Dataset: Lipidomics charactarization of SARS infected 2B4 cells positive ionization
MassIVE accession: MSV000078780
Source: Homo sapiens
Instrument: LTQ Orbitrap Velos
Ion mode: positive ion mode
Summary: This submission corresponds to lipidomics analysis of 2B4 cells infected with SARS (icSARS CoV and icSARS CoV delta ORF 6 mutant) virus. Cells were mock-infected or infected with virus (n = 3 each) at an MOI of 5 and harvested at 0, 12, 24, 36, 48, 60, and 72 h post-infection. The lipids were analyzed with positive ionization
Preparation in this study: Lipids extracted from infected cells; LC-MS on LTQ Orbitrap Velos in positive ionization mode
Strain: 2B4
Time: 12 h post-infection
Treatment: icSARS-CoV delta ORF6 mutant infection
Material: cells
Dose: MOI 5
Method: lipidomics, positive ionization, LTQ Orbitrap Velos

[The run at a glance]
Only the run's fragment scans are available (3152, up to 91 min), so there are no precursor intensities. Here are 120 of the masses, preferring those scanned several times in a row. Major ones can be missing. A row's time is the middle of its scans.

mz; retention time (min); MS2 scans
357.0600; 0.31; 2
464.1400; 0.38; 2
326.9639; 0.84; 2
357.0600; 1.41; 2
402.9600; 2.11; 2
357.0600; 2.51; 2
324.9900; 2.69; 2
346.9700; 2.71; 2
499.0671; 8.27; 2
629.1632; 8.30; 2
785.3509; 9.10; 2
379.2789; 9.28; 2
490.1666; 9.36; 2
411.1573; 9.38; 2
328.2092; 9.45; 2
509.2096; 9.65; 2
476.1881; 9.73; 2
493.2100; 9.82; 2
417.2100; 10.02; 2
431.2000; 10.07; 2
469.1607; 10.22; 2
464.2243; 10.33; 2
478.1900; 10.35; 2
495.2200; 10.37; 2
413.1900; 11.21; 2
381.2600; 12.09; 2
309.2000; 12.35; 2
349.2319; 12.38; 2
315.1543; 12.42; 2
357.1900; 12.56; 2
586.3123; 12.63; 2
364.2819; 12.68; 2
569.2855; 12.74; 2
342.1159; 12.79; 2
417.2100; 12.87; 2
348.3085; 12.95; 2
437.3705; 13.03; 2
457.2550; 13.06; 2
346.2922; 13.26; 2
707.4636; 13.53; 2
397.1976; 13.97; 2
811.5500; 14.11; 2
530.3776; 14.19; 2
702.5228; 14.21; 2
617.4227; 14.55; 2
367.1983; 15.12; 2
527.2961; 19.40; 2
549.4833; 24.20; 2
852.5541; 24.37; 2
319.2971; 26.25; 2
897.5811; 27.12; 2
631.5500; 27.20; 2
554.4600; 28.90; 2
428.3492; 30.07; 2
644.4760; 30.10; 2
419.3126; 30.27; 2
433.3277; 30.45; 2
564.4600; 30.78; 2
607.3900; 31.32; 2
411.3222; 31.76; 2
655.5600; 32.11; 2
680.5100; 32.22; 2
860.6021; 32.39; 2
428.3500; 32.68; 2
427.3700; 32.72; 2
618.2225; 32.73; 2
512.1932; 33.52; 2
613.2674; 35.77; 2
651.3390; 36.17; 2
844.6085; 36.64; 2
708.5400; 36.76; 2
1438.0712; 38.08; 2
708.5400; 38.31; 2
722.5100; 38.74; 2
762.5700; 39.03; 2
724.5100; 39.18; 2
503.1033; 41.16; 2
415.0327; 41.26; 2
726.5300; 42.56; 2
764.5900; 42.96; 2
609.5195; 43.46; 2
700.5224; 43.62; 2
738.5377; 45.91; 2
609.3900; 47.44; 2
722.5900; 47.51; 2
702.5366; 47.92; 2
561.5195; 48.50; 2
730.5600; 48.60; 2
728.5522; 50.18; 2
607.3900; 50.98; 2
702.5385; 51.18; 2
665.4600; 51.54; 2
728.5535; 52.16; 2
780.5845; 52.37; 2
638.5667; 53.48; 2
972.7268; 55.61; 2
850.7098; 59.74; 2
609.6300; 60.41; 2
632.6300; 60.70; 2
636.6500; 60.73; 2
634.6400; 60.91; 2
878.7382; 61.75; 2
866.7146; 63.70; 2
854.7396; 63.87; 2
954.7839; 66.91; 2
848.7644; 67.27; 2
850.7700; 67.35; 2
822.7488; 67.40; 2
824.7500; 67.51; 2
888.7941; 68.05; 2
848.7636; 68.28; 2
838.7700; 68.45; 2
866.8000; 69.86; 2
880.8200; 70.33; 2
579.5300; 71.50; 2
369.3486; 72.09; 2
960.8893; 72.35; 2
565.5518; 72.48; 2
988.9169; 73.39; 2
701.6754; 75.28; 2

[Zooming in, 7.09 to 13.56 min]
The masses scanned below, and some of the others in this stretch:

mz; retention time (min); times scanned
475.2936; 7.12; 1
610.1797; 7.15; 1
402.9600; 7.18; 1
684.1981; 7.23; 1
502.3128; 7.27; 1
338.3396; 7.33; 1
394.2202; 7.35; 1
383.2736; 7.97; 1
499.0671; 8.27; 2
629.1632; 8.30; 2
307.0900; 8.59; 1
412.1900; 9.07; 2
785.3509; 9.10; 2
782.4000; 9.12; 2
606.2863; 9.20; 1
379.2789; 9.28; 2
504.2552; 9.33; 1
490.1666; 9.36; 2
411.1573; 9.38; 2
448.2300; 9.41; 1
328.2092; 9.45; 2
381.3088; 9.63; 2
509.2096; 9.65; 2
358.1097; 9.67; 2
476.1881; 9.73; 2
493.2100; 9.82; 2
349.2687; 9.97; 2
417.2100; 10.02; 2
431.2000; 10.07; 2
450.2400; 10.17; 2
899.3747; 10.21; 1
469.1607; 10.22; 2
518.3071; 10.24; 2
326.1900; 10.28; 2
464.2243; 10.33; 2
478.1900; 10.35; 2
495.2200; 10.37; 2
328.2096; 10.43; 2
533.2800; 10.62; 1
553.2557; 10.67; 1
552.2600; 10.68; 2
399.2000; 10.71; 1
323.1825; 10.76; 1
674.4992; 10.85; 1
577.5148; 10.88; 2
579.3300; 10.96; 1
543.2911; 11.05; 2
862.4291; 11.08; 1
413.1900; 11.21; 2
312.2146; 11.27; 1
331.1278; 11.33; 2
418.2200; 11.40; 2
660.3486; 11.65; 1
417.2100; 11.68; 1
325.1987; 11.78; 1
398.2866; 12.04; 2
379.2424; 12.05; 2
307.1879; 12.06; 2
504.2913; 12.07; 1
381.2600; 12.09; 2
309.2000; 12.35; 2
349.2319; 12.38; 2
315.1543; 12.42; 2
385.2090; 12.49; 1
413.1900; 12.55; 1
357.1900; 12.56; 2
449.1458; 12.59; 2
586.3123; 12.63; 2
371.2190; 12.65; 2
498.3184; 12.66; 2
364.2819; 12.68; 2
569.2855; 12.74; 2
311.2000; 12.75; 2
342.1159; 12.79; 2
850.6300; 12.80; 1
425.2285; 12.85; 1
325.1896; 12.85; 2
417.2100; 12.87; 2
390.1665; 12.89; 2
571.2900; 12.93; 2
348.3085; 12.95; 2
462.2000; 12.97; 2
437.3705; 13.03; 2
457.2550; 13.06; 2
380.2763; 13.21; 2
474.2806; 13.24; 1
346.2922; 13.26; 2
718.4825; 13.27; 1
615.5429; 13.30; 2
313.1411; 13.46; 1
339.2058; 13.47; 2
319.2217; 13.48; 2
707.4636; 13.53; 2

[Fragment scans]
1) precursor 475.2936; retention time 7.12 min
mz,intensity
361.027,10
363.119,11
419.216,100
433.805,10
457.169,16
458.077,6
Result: Best ion formula, uncertain: C28H44O4P+. This scan alone may not settle the call. Much of the strong signal is not assigned to this ion.

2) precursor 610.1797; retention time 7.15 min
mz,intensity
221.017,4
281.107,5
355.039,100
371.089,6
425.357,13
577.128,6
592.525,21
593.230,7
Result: Likely siloxane background ion. This scan alone may not settle the call.

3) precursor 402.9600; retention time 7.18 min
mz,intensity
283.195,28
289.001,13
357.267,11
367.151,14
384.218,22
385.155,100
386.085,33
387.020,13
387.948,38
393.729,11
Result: Likely inorganic or metal-containing ion. This scan alone may not settle the call.

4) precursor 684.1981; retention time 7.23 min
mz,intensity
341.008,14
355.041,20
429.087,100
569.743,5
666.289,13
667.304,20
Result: Likely siloxane background ion. This scan alone may not settle the call.

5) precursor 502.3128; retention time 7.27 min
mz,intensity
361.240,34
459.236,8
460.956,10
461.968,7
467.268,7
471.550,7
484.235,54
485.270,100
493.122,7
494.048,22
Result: Best ion formula, uncertain: C29H44NO6+. This scan alone may not settle the call. Much of the strong signal is not assigned to this ion.

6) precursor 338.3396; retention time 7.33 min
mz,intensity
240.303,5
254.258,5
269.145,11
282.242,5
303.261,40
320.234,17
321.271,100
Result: Ion formula C22H44NO+; adduct and structure open. This scan alone may not settle the call. Much of the strong signal is not assigned to this ion.

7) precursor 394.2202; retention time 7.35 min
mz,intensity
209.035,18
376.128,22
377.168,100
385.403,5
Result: Ion formula C21H32NO6+; adduct and structure open. This scan alone may not settle the call. Much of the strong signal is not assigned to this ion.

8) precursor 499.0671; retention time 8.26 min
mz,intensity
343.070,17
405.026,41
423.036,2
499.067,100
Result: Tentative formulas, best first: C14H20N4O14P+, score 0.24. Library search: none.

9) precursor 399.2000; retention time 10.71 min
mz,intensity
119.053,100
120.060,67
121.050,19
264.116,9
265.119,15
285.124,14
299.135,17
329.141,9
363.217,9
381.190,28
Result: Losses from the precursor: H2O to 381.190. Low-mass fragments fit 121.050 C5H5N4+. No confident formula. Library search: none.

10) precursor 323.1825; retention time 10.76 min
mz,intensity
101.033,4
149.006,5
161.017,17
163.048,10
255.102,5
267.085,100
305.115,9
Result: Best ion formula, uncertain: C18H27O5+. This scan alone may not settle the call. Much of the strong signal is not assigned to this ion.

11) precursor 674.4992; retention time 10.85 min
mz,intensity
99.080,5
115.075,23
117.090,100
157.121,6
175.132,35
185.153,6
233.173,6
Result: [M+NH4]+ of C33H68O12, probably PPG (11), CC(O)COC(C)COC(C)COC(C)COC(C)COC(C)COC(C)COC(C)COC(C)COC(C)COC(C)CO. Likely class: Organooxygen compounds.
Chance of each structure for C33H68O12 [M+NH4]+:
  0.70 PPG (11), CC(O)COC(C)COC(C)COC(C)COC(C)COC(C)COC(C)COC(C)COC(C)COC(C)COC(C)CO
  0.30 none of these
Peak assignments:
  99.080 C6H11O+
  115.075 C6H11O2+
  117.090 C6H13O2+
  157.121 C9H17O2+
  175.132 C9H19O3+
  185.153 C11H21O2+
  233.173 C12H25O4+

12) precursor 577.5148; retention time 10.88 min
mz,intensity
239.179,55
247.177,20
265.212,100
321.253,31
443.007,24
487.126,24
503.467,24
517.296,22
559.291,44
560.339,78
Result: Ion formula C37H69O4+; adduct and structure open. This scan alone may not settle the call.

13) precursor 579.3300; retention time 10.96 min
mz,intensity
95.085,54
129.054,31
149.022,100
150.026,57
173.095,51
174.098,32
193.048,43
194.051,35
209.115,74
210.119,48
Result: Low-mass fragments fit 129.054 C6H9O3+, 95.085 C7H11+. No confident formula. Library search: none.

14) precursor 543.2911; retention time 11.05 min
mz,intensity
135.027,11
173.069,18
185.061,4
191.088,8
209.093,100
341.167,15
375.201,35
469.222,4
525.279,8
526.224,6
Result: Best ion formula, uncertain: C31H43O8+. This scan alone may not settle the call. Much of the strong signal is not assigned to this ion.

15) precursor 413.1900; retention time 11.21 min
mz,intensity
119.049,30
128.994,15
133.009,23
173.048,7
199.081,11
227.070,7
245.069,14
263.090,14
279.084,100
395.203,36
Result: Best ion formula, uncertain: C22H30NaO6+. This scan alone may not settle the call.
Peak assignments:
  119.049 C8H7O+
  133.009 C2H6NaO5+
  263.090 C14H15O5+
  279.084 C14H15O6+

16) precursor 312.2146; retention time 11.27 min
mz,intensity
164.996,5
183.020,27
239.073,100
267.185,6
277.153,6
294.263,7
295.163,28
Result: Best ion formula, uncertain: C17H30NO4+. Much of the strong signal is not assigned to this ion.

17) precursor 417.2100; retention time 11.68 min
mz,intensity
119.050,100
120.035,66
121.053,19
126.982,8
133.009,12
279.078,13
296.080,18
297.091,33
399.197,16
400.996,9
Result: Tentative formulas, best first: C22H30FN4OS+, score 0.14. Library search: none.

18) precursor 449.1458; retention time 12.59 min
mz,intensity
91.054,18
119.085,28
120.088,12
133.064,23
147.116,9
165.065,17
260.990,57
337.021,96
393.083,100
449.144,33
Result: Losses from the precursor: C4H8 to 393.083. Low-mass fragments fit 147.116 C11H15+, 119.085 C9H11+, 91.054 C7H7+. Tentative formulas, best first: C20H25N4O6S+, score 0.46. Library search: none.

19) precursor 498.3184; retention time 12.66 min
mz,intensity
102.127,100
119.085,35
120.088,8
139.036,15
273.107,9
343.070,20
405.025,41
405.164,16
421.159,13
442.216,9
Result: Low-mass fragments fit 119.085 C9H11+, 102.127 C6H16N+. No confident formula. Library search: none.

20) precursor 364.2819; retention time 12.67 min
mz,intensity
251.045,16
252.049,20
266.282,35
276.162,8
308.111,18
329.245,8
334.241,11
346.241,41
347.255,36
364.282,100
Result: Best ion formula, uncertain: C22H38NO3+.

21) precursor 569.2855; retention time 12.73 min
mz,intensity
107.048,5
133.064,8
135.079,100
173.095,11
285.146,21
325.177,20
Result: [M+H]+ of C36H40O6; a weak lead is CC(C)(c1ccc(O)cc1)c1ccc(OCC(O)COc2ccc(C(C)(C)c3ccc(OCC4CO4)cc3)cc2)cc1 or something close to it. Likely class: Benzene and substituted derivatives.
Peak assignments:
  107.048 C7H7O+
  133.064 C9H9O+
  135.079 C9H11O+
  173.095 C12H13O+
  285.146 C18H21O3+
  325.177 C21H25O3+

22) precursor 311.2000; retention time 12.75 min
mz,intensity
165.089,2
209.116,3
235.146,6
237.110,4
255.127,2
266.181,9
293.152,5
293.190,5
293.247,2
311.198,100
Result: Losses from the precursor: H2O to 293.190. No confident formula. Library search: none.

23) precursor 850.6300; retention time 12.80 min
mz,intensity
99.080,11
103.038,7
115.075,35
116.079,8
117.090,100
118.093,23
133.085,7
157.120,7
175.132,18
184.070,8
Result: Low-mass fragments fit 133.085 C6H13O3+, 117.090 C6H13O2+, 115.075 C6H11O2+, 103.038 C4H7O3+, 99.080 C6H11O+. No confident formula. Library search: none.

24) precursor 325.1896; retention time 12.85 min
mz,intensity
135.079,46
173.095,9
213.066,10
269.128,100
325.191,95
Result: Losses from the precursor: C4H8 to 269.128. Low-mass fragments fit 135.079 C9H11O+. Tentative formulas, best first: C19H30ClO2+, score 0.16. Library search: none.

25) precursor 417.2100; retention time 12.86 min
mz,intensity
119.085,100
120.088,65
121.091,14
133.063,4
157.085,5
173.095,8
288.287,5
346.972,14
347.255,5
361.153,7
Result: Low-mass fragments fit 119.085 C9H11+. Tentative formulas, best first: C21H29N4O5+, score 0.16. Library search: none.

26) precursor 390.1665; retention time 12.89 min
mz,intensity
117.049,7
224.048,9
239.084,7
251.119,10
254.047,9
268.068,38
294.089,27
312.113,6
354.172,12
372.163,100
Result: Ion formula C24H24NO4+; adduct and structure open. This scan alone may not settle the call. Much of the strong signal is not assigned to this ion.

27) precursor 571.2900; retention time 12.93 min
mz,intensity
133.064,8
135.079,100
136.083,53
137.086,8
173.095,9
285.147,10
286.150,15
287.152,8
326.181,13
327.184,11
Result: Low-mass fragments fit 135.079 C9H11O+. No confident formula. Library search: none.

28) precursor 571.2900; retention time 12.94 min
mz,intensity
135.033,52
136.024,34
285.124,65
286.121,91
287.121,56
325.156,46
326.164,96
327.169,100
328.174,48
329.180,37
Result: No confident formula. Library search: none.

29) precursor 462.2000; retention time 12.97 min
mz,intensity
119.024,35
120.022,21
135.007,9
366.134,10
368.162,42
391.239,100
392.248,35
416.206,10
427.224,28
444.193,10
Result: Best ion formula, uncertain: C26H28N3O5+. This scan alone may not settle the call. Much of the strong signal is not assigned to this ion.

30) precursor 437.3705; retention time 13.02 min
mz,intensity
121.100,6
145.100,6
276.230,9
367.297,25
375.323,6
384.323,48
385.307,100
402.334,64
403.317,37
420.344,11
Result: Best ion formula, uncertain: C26H49N2O3+. This scan alone may not settle the call.

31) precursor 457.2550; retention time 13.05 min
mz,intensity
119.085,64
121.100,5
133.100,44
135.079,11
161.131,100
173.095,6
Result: Best ion formula, uncertain: C27H37O6+. This scan alone may not settle the call.
Peak assignments:
  119.085 C9H11+
  121.100 C9H13+
  133.100 C10H13+
  135.079 C9H11O+
  161.131 C12H17+
  173.095 C12H13O+

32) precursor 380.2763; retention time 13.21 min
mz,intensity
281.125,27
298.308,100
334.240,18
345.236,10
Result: Best ion formula, uncertain: C22H38NO4+. This scan alone may not settle the call. Much of the strong signal is not assigned to this ion.

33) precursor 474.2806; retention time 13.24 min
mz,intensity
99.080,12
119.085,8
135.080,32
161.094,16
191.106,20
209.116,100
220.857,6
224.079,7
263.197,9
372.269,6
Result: C27H40NO6+; most likely C27H36O6 as [M+NH4]+. No structure assigned. Likely class: Benzene and substituted derivatives.
Peak assignments:
  99.080 C6H11O+
  119.085 C9H11+
  135.080 C9H11O+
  161.094 C11H13O+
  191.106 C12H15O2+
  209.116 C12H17O3+

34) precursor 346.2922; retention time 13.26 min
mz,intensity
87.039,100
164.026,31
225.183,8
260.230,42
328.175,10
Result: Ion formula C19H40NO4+; adduct and structure open. This scan alone may not settle the call. Much of the strong signal is not assigned to this ion.

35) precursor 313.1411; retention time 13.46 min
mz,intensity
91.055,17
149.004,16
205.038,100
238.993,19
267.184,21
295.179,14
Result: Ion formula C19H21O4+; adduct and structure open. This scan alone may not settle the call. Much of the strong signal is not assigned to this ion.

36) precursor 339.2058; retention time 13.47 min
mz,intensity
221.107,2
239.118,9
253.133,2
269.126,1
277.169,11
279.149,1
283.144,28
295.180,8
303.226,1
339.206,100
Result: Losses from the precursor: C4H8 to 283.144. Tentative formulas, best first: C19H32O3P+, score 0.36; C20H32ClO2+, score 0.16. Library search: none.

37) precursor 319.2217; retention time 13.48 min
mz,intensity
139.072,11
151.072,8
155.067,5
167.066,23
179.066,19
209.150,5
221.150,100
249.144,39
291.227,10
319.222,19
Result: Losses from the precursor: CO to 291.227. Tentative formulas, best first: C18H32NaO3+, score 0.22. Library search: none.

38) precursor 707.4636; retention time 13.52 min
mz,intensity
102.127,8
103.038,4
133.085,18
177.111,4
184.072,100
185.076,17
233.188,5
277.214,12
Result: Low-mass fragments fit 133.085 C6H13O3+, 102.127 C6H16N+. No confident formula. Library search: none.

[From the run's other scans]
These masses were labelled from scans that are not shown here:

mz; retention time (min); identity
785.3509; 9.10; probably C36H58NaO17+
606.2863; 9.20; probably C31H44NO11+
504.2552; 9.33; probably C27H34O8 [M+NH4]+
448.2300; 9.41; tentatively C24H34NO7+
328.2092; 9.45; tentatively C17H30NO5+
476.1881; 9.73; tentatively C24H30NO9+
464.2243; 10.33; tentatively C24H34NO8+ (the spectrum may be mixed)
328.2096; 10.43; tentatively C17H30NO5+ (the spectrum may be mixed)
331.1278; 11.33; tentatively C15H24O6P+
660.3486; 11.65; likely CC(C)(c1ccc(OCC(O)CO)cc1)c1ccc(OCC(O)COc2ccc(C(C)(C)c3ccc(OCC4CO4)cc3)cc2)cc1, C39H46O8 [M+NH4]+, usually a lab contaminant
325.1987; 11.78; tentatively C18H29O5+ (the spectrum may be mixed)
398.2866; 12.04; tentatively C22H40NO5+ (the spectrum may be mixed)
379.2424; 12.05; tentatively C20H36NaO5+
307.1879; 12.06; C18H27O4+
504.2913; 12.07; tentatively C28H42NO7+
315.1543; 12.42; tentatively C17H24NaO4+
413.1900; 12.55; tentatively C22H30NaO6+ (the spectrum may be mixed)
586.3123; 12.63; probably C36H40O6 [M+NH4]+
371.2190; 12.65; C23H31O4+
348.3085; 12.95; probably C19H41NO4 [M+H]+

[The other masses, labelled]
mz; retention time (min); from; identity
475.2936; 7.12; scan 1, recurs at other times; tentatively C28H44O4P+ (the spectrum may be mixed) (perhaps background, or a peak's tail)
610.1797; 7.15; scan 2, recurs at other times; probably a siloxane background ion (perhaps background, or a peak's tail)
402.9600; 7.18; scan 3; probably an inorganic or metal-containing ion
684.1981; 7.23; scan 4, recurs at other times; probably a siloxane background ion (perhaps background, or a peak's tail)
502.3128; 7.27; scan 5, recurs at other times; tentatively C29H44NO6+ (the spectrum may be mixed) (perhaps background, or a peak's tail)
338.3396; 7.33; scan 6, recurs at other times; probably C22H44NO+ (the spectrum may be mixed) (perhaps background, or a peak's tail)
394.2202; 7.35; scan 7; probably C21H32NO6+ (the spectrum may be mixed)
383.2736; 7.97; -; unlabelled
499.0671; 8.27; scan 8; unlabelled
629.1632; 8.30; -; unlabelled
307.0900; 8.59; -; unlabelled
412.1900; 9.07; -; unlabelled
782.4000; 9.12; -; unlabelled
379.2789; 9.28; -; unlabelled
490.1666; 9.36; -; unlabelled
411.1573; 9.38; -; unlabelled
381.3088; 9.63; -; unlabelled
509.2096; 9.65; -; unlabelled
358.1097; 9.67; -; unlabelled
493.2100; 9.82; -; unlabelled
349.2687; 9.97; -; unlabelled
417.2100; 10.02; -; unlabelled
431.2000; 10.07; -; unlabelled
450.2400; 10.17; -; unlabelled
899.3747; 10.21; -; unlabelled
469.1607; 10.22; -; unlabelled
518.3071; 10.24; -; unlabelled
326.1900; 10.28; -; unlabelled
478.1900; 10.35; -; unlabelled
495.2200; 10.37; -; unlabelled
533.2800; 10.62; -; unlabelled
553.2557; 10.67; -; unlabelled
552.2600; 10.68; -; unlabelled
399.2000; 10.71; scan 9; unlabelled
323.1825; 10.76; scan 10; tentatively C18H27O5+ (the spectrum may be mixed)
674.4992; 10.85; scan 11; likely PPG (11), C33H68O12 [M+NH4]+, usually a lab contaminant
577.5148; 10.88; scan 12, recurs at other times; probably C37H69O4+ (perhaps background, or a peak's tail)
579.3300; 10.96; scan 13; unlabelled
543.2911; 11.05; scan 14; tentatively C31H43O8+ (the spectrum may be mixed)
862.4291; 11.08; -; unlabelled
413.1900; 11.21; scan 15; tentatively C22H30NaO6+
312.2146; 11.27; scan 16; tentatively C17H30NO4+ (the spectrum may be mixed)
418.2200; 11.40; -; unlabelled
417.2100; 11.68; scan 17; unlabelled
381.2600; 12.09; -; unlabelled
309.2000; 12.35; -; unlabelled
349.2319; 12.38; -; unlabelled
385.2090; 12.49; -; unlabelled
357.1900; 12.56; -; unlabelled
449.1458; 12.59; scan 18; unlabelled
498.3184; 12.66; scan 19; unlabelled
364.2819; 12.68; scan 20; tentatively C22H38NO3+
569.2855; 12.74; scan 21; tentatively CC(C)(c1ccc(O)cc1)c1ccc(OCC(O)COc2ccc(C(C)(C)c3ccc(OCC4CO4)cc3)cc2)cc1 or an isomer, C36H40O6 [M+H]+, usually a lab contaminant
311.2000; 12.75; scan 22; unlabelled
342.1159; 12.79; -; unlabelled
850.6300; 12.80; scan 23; unlabelled
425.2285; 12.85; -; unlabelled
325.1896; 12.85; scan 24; unlabelled
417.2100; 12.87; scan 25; unlabelled
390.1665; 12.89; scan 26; probably C24H24NO4+ (the spectrum may be mixed)
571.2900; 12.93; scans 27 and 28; unlabelled
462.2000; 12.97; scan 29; tentatively C26H28N3O5+ (the spectrum may be mixed)
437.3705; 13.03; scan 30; tentatively C26H49N2O3+
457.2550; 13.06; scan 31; tentatively C27H37O6+
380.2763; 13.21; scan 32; tentatively C22H38NO4+ (the spectrum may be mixed)
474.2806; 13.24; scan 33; probably C27H36O6 [M+NH4]+
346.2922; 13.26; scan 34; probably C19H40NO4+ (the spectrum may be mixed)
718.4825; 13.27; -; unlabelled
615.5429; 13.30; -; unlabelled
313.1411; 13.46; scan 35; probably C19H21O4+ (the spectrum may be mixed)
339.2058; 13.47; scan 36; unlabelled
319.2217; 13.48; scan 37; unlabelled
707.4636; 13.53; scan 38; unlabelled